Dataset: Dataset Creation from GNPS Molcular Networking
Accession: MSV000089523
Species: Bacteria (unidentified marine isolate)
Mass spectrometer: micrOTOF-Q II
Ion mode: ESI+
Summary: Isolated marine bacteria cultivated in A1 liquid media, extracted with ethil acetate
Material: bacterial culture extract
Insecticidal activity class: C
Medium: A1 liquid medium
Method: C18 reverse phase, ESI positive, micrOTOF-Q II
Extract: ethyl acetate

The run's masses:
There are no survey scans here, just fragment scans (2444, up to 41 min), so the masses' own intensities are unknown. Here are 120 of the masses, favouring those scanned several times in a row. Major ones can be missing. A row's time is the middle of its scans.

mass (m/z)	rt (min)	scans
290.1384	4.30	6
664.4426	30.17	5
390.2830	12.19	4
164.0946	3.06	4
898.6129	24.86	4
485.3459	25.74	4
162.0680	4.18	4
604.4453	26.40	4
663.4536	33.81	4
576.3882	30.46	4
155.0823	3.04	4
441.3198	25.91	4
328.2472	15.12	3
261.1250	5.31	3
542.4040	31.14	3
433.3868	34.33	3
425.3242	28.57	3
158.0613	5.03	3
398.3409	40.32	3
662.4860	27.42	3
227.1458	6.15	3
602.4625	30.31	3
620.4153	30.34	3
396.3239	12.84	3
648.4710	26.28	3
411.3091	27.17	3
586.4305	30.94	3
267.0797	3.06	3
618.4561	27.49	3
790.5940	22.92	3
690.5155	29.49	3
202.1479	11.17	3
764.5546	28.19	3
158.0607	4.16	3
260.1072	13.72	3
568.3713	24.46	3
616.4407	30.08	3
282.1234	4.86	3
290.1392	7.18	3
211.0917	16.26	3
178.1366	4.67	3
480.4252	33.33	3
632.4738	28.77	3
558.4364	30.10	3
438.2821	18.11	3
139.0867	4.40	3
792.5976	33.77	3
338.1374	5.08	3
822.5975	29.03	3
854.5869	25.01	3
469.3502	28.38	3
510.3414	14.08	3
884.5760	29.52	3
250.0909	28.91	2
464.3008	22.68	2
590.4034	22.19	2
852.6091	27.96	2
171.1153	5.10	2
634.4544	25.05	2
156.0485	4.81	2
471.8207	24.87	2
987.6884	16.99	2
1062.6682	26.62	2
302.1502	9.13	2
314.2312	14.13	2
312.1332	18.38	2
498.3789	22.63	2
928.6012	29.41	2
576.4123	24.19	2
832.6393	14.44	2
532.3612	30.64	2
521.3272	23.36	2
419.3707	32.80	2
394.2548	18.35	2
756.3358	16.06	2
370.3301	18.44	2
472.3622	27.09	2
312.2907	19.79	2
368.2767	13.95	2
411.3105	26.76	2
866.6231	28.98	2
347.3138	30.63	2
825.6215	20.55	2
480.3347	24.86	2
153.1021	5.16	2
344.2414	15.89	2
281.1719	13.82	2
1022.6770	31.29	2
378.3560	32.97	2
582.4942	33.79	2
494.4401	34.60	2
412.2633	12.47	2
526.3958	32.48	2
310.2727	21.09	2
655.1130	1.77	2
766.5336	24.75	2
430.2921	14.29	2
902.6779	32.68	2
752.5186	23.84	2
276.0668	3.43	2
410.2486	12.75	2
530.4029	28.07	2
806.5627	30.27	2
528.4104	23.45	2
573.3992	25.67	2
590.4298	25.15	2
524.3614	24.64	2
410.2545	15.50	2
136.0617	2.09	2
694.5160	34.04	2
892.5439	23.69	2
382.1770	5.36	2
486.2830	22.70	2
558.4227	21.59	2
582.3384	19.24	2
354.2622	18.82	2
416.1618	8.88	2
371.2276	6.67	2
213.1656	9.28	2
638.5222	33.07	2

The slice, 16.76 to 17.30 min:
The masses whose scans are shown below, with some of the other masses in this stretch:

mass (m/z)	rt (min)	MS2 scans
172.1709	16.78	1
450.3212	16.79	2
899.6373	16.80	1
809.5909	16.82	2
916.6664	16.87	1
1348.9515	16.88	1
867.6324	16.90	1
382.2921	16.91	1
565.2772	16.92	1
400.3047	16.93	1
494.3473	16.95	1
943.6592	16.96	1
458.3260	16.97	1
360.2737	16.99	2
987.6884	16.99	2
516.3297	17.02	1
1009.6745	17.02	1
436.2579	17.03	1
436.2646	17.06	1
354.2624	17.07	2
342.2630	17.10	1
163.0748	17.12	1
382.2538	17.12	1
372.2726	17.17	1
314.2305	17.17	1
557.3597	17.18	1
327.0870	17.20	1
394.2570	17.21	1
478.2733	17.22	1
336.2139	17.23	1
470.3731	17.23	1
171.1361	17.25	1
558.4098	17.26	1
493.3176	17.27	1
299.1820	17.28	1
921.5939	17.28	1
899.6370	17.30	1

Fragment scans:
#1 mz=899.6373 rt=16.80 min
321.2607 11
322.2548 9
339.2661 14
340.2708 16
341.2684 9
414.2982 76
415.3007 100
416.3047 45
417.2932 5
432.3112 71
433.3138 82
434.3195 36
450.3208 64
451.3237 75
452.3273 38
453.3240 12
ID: Composition C52H87N2O10+; not identified further. Confidence 1.00. Class: Steroids and steroid derivatives.

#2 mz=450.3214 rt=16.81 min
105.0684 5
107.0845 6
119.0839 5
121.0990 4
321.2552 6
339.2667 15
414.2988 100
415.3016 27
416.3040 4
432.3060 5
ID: Composition C26H44NO5+; not identified further. Confidence 1.00. Class: Steroids and steroid derivatives.

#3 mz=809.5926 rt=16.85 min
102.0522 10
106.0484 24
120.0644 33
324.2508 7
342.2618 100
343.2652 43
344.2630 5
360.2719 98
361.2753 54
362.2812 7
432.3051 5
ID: Small ions: 120.0644 C4H10NO3+, 106.0484 C3H8NO3+. Formula: undetermined. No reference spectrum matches.

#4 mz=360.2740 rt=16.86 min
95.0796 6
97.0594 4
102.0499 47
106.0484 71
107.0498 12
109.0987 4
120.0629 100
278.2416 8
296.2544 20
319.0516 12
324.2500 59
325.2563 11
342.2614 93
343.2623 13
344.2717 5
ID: Losses from the precursor: H2O to 342.2614, 2 H2O to 324.2500, CH2O2 + H2O to 296.2544. C19H38NO5+; most likely C19H37NO5 as [M+H]+. No structure assigned. Confidence 0.95. Class: Carboxylic acids and derivatives.

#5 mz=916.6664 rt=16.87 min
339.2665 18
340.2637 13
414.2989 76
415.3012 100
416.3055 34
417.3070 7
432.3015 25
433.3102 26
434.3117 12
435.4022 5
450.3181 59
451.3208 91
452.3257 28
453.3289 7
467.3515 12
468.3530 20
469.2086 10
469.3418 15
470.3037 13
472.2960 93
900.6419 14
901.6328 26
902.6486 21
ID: Composition C52H90N3O10+; not identified further. This ion alone may not settle the call. Confidence 0.90.

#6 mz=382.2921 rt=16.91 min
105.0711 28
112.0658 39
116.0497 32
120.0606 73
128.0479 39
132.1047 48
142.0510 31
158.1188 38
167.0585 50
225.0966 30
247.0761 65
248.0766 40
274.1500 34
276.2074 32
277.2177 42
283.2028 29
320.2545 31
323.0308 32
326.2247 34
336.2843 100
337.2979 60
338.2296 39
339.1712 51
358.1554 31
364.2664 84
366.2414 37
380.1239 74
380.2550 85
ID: Losses from the precursor: CH2O2 to 336.2843, C4H8 to 326.2247. Formula: undetermined. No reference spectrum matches.

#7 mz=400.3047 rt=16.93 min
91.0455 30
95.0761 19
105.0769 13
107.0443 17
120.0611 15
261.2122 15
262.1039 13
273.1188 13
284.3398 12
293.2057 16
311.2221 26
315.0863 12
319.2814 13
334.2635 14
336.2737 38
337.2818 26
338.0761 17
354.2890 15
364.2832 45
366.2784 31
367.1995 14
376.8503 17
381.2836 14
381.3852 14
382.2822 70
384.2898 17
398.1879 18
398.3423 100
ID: Losses from the precursor: 2 H2O to 364.2832. Formula: undetermined. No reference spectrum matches.

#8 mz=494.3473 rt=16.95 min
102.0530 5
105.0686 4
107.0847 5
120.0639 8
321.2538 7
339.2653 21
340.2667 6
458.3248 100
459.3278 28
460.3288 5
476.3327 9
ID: Losses from the precursor: 2 H2O to 458.3248. [M+H]+ of C28H47NO6; a weak lead is Thr-DCA, CC(O)C(NC(=O)CCC(C)C1CCC2C3CCC4CC(O)CCC4(C)C3CC(O)C12C)C(=O)O or something close to it. Confidence 0.70. Class: Steroids and steroid derivatives.

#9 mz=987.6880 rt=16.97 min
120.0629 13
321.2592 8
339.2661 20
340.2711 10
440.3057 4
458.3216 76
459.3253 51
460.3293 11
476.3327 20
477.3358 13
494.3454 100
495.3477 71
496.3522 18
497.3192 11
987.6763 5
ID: Elutes with scan 8, and the two masses fit one molecule, C28H47NO6, as [M+H]+ there and [2M+H]+ here. So this ion is probably C56H95N2O12+.

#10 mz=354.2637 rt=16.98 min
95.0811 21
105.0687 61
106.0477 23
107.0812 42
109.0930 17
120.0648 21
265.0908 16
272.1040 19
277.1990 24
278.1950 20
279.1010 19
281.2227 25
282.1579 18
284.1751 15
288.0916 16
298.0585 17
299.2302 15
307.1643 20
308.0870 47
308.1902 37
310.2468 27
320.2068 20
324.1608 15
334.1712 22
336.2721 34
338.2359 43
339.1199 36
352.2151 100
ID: Ion formula probably C20H36NO4+.

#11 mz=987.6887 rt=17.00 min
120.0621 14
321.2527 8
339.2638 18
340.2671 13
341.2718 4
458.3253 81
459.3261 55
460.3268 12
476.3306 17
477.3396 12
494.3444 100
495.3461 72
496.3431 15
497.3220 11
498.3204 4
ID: Appears at about the same time as scan 8, and the two masses fit one molecule, C28H47NO6, as [M+H]+ there and [2M+H]+ here. So this ion is probably C56H95N2O12+.

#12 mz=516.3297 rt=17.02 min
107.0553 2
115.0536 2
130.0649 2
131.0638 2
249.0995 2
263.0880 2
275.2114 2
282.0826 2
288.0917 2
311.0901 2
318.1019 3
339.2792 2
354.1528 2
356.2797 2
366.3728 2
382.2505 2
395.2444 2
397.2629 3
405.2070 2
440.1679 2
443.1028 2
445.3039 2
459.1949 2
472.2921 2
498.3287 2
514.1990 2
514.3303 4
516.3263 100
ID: Elutes with scan 8, and the two masses fit one molecule, C28H47NO6, as [M+H]+ there and [M+Na]+ here. The ion is then C28H47NNaO6+.

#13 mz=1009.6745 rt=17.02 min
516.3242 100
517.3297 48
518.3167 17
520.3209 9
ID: Comes out with scan 8, and together they fit one molecule, C28H47NO6, as [M+H]+ there and [2M+Na]+ here. The ion is then C56H94N2NaO12+.

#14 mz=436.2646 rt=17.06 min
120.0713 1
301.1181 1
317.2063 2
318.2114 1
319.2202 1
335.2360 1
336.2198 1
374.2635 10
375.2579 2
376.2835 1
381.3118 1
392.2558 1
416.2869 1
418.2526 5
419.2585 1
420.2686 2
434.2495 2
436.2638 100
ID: Losses from the precursor: H2O to 418.2526. Ion formula probably C22H39NNaO6+. Confidence 0.83.

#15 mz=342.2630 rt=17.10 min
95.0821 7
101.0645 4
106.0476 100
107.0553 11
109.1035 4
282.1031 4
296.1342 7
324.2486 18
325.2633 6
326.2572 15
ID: Losses from the precursor: H2O to 324.2486. Ion formula probably C19H36NO4+. Confidence 0.74.

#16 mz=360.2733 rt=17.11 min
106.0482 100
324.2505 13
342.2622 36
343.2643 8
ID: C19H38NO5+; most likely C19H37NO5 as [M+H]+. No structure assigned. Confidence 0.96. Class: Carboxylic acids and derivatives.

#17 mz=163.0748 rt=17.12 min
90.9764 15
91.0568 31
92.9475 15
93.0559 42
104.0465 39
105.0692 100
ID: C10H11O2+; most likely C10H10O2 as [M+H]+. No structure assigned. Some main peaks are unassigned, so the spectrum may be mixed.

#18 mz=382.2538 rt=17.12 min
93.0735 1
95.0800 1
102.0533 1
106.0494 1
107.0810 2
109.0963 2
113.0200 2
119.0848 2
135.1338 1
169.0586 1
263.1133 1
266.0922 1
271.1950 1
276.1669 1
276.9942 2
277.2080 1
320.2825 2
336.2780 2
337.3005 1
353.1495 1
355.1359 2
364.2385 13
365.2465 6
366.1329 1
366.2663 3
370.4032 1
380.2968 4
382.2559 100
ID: Losses from the precursor: H2O to 364.2385. Composition C19H37NNaO5+; not identified further. This ion alone may not settle the call.

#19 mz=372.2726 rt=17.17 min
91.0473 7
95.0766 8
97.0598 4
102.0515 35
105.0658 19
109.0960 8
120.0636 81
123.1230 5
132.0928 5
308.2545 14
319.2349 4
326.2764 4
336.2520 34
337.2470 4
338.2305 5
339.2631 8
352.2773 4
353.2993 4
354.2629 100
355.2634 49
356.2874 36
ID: Losses from the precursor: H2O to 354.2629, 2 H2O to 336.2520, CH2O2 + H2O to 308.2545. Small ions: 120.0636 C4H10NO3+. Formula candidates: C18H39NNaO5+ 0.12. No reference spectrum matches.

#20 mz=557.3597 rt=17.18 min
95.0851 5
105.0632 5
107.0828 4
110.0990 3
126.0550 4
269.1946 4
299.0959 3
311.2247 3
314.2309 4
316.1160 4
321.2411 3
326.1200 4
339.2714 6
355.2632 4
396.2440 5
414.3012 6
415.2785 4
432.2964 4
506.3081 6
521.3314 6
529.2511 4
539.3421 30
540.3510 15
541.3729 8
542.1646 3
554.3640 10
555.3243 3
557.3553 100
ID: Losses from the precursor: H2O to 539.3421, 2 H2O to 521.3314. Formula: undetermined. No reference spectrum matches.

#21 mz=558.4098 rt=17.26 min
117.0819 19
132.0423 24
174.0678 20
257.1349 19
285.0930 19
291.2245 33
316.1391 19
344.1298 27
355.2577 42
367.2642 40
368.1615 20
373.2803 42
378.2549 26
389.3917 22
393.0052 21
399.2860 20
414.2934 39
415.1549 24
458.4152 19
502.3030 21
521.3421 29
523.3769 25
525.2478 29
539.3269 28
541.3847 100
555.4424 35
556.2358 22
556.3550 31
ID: Losses from the precursor: NH3 to 541.3847. Formula candidates: C29H56N3O7+ 0.21. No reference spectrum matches.

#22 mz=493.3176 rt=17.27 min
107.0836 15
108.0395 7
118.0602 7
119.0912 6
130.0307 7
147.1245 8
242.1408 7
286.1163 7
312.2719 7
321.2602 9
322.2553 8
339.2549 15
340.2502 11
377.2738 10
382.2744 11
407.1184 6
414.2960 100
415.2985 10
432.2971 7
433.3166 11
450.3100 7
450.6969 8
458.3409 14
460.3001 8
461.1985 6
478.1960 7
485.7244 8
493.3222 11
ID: Small ions: 147.1245 C5H15N4O+. Formula: undetermined. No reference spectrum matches.

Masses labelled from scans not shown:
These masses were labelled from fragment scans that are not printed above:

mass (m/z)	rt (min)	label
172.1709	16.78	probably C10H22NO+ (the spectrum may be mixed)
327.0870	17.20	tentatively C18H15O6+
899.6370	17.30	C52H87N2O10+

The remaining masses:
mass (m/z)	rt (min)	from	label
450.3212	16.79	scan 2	C26H44NO5+
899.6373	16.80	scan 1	C52H87N2O10+
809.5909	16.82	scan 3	not assigned
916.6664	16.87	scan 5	probably C52H90N3O10+
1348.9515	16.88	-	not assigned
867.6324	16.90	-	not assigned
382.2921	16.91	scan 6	not assigned
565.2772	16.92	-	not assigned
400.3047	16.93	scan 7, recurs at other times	not assigned (perhaps background, or a peak's tail)
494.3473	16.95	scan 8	tentatively Thr-DCA or an isomer, C28H47NO6 [M+H]+
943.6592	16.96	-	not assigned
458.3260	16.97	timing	probably [M+H-2H2O]+ of the molecule that gives 494.3473 (tentatively Thr-DCA or an isomer)
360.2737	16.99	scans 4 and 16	probably C19H37NO5 [M+H]+
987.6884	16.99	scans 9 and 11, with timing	probably [2M+H]+ of the molecule that gives 494.3473 (tentatively Thr-DCA or an isomer)
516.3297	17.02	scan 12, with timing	probably [M+Na]+ of the molecule that gives 494.3473 (tentatively Thr-DCA or an isomer)
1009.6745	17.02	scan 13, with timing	probably [2M+Na]+ of the molecule that gives 494.3473 (tentatively Thr-DCA or an isomer)
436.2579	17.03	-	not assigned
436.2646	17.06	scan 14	tentatively C22H39NNaO6+
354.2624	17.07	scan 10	tentatively C20H36NO4+
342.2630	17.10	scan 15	tentatively C19H36NO4+
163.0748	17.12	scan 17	probably C10H10O2 [M+H]+ (the spectrum may be mixed)
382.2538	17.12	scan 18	probably C19H37NNaO5+
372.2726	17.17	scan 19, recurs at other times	not assigned (perhaps background, or a peak's tail)
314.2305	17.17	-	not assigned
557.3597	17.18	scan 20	not assigned
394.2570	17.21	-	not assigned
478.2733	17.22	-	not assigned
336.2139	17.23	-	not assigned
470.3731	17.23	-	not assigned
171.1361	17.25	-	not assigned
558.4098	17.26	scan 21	not assigned
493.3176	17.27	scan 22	not assigned
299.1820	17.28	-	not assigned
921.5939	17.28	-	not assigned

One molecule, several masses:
- At 16.95 min, 5 masses probably come from one molecule, tentatively Thr-DCA or an isomer (C28H47NO6): 494.3473 [M+H]+, 516.3297 [M+Na]+, 458.3260 [M+H-2H2O]+, 987.6884 [2M+H]+ and 1009.6745 [2M+Na]+.